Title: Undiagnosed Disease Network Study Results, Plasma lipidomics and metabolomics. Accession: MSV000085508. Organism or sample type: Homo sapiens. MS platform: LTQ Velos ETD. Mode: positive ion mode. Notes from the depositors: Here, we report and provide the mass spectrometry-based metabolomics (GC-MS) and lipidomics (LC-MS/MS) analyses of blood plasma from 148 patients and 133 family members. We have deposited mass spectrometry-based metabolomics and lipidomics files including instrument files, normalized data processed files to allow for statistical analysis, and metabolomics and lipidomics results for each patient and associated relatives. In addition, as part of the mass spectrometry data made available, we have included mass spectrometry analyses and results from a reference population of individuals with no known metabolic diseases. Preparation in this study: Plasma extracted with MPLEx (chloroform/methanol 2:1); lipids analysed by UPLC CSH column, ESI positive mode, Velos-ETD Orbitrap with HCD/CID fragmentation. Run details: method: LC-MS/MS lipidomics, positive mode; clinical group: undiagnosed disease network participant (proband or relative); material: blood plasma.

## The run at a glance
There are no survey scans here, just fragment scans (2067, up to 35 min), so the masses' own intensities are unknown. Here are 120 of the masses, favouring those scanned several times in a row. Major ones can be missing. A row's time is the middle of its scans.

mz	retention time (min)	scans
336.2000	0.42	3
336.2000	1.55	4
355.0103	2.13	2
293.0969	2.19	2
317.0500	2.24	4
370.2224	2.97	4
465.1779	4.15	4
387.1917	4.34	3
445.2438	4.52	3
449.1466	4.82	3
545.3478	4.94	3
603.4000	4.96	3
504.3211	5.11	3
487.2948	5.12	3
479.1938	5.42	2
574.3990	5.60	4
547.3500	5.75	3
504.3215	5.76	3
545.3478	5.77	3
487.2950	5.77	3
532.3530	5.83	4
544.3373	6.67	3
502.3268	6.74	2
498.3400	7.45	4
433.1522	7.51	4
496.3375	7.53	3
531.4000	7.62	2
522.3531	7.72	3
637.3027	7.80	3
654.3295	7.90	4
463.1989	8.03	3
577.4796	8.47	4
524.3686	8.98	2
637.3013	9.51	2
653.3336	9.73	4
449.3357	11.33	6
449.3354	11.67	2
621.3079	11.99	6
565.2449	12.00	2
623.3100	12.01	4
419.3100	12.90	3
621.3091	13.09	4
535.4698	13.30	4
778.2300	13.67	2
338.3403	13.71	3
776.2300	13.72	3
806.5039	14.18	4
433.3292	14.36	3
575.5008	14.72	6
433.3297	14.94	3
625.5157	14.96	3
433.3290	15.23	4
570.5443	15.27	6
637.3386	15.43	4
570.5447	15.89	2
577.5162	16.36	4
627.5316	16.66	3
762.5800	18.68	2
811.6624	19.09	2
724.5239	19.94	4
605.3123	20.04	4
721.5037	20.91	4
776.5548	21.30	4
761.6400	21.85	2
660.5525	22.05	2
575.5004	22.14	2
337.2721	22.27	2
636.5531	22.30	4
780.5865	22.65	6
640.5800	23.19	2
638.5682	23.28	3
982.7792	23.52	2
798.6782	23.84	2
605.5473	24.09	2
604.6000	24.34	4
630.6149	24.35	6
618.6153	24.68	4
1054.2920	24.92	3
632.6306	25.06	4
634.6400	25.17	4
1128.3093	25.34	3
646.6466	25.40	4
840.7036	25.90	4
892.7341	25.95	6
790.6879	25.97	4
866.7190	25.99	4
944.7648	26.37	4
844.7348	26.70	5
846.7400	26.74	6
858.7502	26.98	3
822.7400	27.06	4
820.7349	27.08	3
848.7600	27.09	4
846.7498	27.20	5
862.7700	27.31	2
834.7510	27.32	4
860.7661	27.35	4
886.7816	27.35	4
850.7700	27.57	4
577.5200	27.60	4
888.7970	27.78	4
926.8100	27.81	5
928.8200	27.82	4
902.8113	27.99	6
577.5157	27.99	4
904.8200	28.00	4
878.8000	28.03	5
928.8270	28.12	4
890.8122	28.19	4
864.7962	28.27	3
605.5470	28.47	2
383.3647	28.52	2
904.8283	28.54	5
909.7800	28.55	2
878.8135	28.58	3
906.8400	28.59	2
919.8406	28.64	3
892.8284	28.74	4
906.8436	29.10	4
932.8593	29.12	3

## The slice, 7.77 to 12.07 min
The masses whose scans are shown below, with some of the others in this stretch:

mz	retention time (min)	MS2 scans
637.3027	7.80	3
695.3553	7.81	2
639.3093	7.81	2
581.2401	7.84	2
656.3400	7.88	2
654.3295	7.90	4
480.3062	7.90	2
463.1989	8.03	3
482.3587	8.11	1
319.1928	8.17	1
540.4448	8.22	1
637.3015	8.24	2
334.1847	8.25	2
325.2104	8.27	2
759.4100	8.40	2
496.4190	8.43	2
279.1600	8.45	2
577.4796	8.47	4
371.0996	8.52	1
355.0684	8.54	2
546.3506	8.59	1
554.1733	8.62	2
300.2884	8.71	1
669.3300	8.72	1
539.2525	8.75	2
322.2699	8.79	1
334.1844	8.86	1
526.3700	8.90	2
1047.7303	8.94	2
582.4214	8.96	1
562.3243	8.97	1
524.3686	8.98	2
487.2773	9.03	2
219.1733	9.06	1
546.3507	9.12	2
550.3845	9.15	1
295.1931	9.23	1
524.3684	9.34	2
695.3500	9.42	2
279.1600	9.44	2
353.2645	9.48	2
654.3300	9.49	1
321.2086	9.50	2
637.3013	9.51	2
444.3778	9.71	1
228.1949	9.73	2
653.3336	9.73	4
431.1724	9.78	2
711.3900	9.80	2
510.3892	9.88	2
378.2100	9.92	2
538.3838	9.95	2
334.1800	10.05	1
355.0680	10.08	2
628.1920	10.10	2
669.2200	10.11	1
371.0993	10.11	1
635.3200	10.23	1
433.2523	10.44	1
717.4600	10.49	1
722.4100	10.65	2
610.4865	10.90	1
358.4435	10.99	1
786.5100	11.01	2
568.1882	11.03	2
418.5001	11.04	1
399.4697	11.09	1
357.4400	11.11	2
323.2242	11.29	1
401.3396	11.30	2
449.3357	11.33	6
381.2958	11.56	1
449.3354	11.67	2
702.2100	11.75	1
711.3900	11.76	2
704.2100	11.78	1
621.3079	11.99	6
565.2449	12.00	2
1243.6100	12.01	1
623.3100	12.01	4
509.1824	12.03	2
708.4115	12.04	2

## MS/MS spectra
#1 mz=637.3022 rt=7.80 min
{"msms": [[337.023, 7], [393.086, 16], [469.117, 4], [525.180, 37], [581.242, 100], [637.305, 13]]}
Ion formula probably C33H51O8P2+. This ion alone may not settle the call. Confidence 0.59.
Peak assignments: 337.023 C11H15O8P2+ | 393.086 C15H23O8P2+ | 469.117 C21H27O8P2+ | 525.180 C25H35O8P2+ | 581.242 C29H43O8P2+ (C4H8 lost) | 637.305 C33H51O8P2+ (precursor)

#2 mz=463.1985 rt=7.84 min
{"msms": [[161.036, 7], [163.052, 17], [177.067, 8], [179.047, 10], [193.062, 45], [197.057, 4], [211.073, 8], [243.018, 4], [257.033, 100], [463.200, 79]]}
Formula candidates: C21H37O7P2+ 0.39; C26H33NaO4P+ 0.09.

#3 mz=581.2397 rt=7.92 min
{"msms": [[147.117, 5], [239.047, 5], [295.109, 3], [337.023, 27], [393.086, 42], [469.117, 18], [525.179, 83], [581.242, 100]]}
Neutral losses: C4H8 to 525.179. Small ions: 147.117 C11H15+. Formula candidates: C29H43O8P2+ 0.25.

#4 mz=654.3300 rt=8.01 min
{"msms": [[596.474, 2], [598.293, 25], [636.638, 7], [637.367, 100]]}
Ion formula probably C33H54NO8P2+. A better scan would help confirm this. Much of the strong signal is not assigned to this ion.

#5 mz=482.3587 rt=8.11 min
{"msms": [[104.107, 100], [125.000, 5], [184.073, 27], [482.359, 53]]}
Probably LPC O-16:0, C24H52NO6P, as [M+H]+. Confidence 0.84.
Peak assignments: 104.107 C5H14NO+ | 125.000 C2H6O4P+ | 184.073 C5H15NO4P+ | 482.359 C24H53NO6P+ (precursor)

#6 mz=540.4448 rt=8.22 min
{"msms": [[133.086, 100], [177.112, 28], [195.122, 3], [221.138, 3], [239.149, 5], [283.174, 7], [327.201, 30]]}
Tentatively CCCCCCCCCCCCCCOCCOCCOCCOCCOCCOCCOCCO or a related isomer (C28H58O8, [M+NH4]+). Confidence 0.51. Likely class: Organooxygen compounds.
Peak assignments: 239.149 C10H23O6+ | 283.174 C12H27O7+ | 327.201 C14H31O8+

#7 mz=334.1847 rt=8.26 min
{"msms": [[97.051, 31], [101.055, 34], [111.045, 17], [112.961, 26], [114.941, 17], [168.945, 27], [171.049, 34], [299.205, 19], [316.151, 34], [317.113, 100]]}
Small ions: 97.051 C3H5N4+.

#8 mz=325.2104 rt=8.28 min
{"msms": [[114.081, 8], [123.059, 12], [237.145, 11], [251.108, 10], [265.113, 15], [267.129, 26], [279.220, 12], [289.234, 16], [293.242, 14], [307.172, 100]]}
Neutral losses: HCl to 289.234.

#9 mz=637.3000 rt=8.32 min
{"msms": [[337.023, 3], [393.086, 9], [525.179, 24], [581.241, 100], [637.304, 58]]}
Formula candidates: C27H50NaO15+ 0.45.

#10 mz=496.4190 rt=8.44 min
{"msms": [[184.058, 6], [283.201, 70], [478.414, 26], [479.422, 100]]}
Ion formula C26H58NO7+; adduct and structure open. A better scan would help confirm this.

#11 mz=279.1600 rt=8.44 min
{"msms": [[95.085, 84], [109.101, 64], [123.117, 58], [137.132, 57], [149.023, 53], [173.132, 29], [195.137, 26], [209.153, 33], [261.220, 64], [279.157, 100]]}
Small ions: 173.132 C13H17+, 137.132 C10H17+, 123.117 C9H15+, 109.101 C8H13+, 95.085 C7H11+.

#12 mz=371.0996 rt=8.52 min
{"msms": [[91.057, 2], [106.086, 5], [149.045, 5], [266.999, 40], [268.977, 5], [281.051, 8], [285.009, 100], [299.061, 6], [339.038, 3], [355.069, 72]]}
Reads as siloxane background ion. A better scan would help confirm this. Confidence 0.93.

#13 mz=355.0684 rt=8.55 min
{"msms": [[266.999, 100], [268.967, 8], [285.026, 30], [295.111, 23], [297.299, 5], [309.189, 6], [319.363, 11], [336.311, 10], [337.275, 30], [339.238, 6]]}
Reads as siloxane background ion. A better scan would help confirm this. Confidence 0.93.

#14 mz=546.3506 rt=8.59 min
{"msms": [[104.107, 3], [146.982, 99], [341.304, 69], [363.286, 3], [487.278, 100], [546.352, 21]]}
Probably LPC 18:0, C26H54NO7P, as [M+Na]+. Confidence 0.74.
Peak assignments: 146.982 C2H5NaO4P+ | 341.304 C21H41O3+ | 487.278 C23H45NaO7P+ (C3H9N lost) | 546.352 C26H54NNaO7P+ (precursor)

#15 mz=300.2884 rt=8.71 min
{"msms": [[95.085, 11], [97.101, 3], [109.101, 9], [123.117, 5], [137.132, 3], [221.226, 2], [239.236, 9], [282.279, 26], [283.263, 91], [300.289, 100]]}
Likely Palmitoylethanolamide, CCCCCCCCCCCCCCCC(=O)NCCO or a close isomer (C18H37NO2, [M+H]+). Confidence 0.74. Likely class: Organonitrogen compounds.
Peak assignments: 95.085 C7H11+ | 109.101 C8H13+ | 123.117 C9H15+ | 239.236 C16H31O+ (C2H7NO lost) | 282.279 C18H36NO+ (H2O lost) | 283.263 C18H35O2+ (NH3 lost) | 300.289 C18H38NO2+ (precursor)

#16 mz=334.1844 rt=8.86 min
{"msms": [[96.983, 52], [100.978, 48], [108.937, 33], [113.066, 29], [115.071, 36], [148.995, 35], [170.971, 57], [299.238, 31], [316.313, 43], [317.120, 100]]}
Ion formula C15H28NO7+; adduct and structure open. A better scan would help confirm this. Much of the strong signal is not assigned to this ion.

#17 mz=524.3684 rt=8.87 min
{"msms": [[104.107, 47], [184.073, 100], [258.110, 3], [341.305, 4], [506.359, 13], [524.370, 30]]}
lysophosphatidylcholine; LPC 18:0; C26H54NO7P; [M+H]+. The spectrum gives chain length, not branching or attachment site.
Peak assignments: 104.107 C5H14NO+ | 184.073 C5H15NO4P+ | 506.359 C26H53NO6P+ (H2O lost) | 524.370 C26H55NO7P+ (precursor)

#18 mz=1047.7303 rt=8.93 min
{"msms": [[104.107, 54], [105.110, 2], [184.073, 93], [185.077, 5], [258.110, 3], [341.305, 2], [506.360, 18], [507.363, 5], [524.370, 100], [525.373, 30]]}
Comes out with scan 17, and together they fit one molecule, C26H54NO7P, as [M+H]+ there and [2M+H]+ here. So this ion is probably C52H109N2O14P2+.
Peak assignments: 104.107 C5H14NO+ | 184.073 C5H15NO4P+

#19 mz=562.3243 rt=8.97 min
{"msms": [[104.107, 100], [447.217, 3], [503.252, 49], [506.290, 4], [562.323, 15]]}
Elutes with scan 17, and the two masses fit one molecule, C26H54NO7P, as [M+H]+ there and [M+K]+ here. Tentatively the lipid LPC 18:0 (C26H54NO7P, [M+K]+). Confidence 0.69.
Peak assignments: 104.107 C5H14NO+ | 503.252 C23H45KO7P+ (C3H9N lost) | 562.323 C26H54KNO7P+ (precursor)

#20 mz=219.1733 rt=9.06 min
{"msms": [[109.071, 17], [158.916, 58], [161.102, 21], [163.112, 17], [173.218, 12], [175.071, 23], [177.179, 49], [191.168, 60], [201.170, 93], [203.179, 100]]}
Ion formula probably C15H23O+. Much of the strong signal is not assigned to this ion.

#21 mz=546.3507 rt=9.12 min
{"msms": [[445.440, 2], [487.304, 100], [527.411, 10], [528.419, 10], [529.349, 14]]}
Ion formula C26H54NNaO7P+; adduct and structure open. A better scan would help confirm this.

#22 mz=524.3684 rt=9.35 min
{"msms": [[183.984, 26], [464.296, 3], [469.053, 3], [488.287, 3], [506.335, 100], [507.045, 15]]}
Ion formula C26H55NO7P+; adduct and structure open. Confidence 0.98. Likely class: Glycerophospholipids. A better scan would help confirm this.

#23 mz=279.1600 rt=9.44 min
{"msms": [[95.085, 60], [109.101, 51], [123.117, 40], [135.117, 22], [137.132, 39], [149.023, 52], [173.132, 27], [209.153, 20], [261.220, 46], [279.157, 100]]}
Small ions: 173.132 C13H17+, 137.132 C10H17+, 135.117 C10H15+, 123.117 C9H15+, 109.101 C8H13+, 95.085 C7H11+.

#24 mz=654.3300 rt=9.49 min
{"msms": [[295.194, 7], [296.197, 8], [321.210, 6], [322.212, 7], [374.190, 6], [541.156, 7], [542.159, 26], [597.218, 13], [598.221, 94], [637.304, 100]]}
Ion formula probably C33H54NO8P2+. The call may need more than this one scan.

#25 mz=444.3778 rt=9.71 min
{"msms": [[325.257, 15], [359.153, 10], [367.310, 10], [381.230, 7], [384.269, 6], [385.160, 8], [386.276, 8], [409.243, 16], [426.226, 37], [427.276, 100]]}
Ion formula probably C24H50N3O4+. A better scan would help confirm this. Much of the strong signal is not assigned to this ion.

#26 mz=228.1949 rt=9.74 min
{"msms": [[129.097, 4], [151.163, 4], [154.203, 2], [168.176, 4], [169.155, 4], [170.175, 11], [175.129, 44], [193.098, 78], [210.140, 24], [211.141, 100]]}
Ion formula probably C13H26NO2+. Much of the strong signal is not assigned to this ion.

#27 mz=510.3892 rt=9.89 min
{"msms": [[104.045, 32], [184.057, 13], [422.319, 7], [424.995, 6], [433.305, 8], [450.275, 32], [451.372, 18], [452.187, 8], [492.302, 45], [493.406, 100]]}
Ion formula probably C26H57NO6P+. Much of the strong signal is not assigned to this ion.

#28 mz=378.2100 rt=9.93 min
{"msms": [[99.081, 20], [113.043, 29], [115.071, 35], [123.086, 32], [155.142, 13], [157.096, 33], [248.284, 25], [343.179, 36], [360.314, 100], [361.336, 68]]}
Ion formula probably C17H32NO8+. A better scan would help confirm this. Much of the strong signal is not assigned to this ion.

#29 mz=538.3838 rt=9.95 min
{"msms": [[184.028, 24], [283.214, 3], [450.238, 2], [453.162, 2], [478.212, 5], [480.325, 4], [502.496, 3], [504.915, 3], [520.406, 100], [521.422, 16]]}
Ion formula C27H57NO7P+; adduct and structure open. A better scan would help confirm this. Much of the strong signal is not assigned to this ion.

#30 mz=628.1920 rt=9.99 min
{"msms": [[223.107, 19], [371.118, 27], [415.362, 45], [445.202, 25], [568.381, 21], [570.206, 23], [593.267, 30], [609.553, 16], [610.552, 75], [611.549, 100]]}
Reads as siloxane background ion. A better scan would help confirm this. Confidence 0.93.

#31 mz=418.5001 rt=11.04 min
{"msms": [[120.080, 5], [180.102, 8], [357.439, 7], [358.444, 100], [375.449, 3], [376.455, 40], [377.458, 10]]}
Neutral losses: C3H6 to 376.455. Small ions: 120.080 C8H10N+.

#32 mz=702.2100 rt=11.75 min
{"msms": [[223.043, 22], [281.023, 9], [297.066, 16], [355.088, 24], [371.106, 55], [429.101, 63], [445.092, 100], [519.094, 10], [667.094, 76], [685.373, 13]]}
Reads as siloxane background ion. A better scan would help confirm this. Confidence 0.93.

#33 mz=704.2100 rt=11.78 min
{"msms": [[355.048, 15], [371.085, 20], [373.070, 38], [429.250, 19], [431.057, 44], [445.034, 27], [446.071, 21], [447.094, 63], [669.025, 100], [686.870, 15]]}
Reads as siloxane background ion. A better scan would help confirm this. Confidence 0.81.

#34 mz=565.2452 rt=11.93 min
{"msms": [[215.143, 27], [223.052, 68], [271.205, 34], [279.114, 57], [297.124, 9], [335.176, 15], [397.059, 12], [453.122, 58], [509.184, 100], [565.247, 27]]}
Ion formula probably C29H43O7P2+. Confidence 0.58.
Peak assignments: 215.143 C15H19O+ | 223.052 C11H12O3P+ | 271.205 C19H27O+ | 279.114 C15H20O3P+ | 297.124 C15H22O4P+ | 335.176 C19H28O3P+ | 397.059 C17H19O7P2+ | 453.122 C21H27O7P2+ | 509.184 C25H35O7P2+ (C4H8 lost) | 565.247 C29H43O7P2+ (precursor)

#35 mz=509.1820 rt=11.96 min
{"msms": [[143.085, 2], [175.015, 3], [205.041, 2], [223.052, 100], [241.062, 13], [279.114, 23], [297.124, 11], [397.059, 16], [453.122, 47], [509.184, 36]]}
Reads as metal adduct ion. Confidence 0.66.

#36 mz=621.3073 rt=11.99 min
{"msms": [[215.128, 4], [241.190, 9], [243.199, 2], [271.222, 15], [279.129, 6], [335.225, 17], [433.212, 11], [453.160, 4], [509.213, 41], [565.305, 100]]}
Ion formula C33H51O7P2+; adduct and structure open. A better scan would help confirm this. Much of the strong signal is not assigned to this ion.

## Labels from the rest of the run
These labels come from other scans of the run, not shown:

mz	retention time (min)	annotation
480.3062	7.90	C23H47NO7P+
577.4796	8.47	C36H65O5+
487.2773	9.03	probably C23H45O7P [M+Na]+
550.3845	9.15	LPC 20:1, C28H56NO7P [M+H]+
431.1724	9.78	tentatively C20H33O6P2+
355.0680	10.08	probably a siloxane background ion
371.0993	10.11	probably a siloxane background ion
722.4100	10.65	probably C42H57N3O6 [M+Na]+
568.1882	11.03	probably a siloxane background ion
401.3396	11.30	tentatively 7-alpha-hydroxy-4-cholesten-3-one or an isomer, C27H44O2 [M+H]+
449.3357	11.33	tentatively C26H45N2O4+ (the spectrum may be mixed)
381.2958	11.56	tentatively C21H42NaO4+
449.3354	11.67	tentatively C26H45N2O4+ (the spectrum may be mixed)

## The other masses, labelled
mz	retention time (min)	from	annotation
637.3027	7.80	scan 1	tentatively C33H51O8P2+
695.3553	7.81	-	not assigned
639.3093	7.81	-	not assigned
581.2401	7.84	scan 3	not assigned
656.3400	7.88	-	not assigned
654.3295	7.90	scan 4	tentatively C33H54NO8P2+ (the spectrum may be mixed)
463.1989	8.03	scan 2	not assigned
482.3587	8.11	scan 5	likely LPC O-16:0, C24H52NO6P [M+H]+
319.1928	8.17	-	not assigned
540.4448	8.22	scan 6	tentatively CCCCCCCCCCCCCCOCCOCCOCCOCCOCCOCCOCCO or an isomer, C28H58O8 [M+NH4]+, usually a lab contaminant
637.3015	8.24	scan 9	not assigned
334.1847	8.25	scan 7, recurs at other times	not assigned (perhaps background, or a peak's tail)
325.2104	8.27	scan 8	not assigned
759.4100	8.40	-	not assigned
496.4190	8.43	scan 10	probably C26H58NO7+
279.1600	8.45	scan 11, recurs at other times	not assigned (perhaps background, or a peak's tail)
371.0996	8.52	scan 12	probably a siloxane background ion
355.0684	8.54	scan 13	probably a siloxane background ion
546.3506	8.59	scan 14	likely LPC 18:0, C26H54NO7P [M+Na]+
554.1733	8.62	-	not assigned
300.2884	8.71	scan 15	likely Palmitoylethanolamide or an isomer, C18H37NO2 [M+H]+
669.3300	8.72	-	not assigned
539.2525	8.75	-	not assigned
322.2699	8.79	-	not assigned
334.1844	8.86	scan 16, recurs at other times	probably C15H28NO7+ (the spectrum may be mixed) (perhaps background, or a peak's tail)
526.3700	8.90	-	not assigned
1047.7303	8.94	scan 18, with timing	probably [2M+H]+ of the molecule that gives 524.3686 (LPC 18:0)
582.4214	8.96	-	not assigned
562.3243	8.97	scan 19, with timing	probably [M+K]+ of the molecule that gives 524.3686 (LPC 18:0)
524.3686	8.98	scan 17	LPC 18:0, C26H54NO7P [M+H]+
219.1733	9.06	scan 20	tentatively C15H23O+ (the spectrum may be mixed)
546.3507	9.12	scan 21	probably C26H54NNaO7P+
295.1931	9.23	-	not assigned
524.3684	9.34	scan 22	probably C26H55NO7P+
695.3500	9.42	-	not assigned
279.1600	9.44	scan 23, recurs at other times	not assigned (perhaps background, or a peak's tail)
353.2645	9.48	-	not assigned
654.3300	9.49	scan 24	tentatively C33H54NO8P2+
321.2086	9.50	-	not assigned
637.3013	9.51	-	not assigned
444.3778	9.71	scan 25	tentatively C24H50N3O4+ (the spectrum may be mixed)
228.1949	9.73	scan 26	tentatively C13H26NO2+ (the spectrum may be mixed)
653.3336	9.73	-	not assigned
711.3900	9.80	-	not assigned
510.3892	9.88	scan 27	tentatively C26H57NO6P+ (the spectrum may be mixed)
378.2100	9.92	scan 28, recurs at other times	tentatively C17H32NO8+ (the spectrum may be mixed) (perhaps background, or a peak's tail)
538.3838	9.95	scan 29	probably C27H57NO7P+ (the spectrum may be mixed)
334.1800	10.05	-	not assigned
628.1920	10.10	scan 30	probably a siloxane background ion
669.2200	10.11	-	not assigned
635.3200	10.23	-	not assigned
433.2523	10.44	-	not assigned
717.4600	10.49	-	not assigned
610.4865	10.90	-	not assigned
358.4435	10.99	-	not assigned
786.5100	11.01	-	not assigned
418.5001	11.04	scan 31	not assigned
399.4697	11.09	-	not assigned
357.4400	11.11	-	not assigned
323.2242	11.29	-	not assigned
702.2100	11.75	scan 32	probably a siloxane background ion
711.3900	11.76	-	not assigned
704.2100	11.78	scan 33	probably a siloxane background ion
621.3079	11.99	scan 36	probably C33H51O7P2+ (the spectrum may be mixed)
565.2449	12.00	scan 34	tentatively C29H43O7P2+
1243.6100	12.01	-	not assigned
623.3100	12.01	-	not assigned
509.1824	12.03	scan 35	probably a metal adduct ion
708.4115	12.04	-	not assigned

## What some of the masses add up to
- At 8.98 min, 3 masses probably come from one molecule, LPC 18:0 (C26H54NO7P): 524.3686 [M+H]+, 562.3243 [M+K]+ and 1047.7303 [2M+H]+.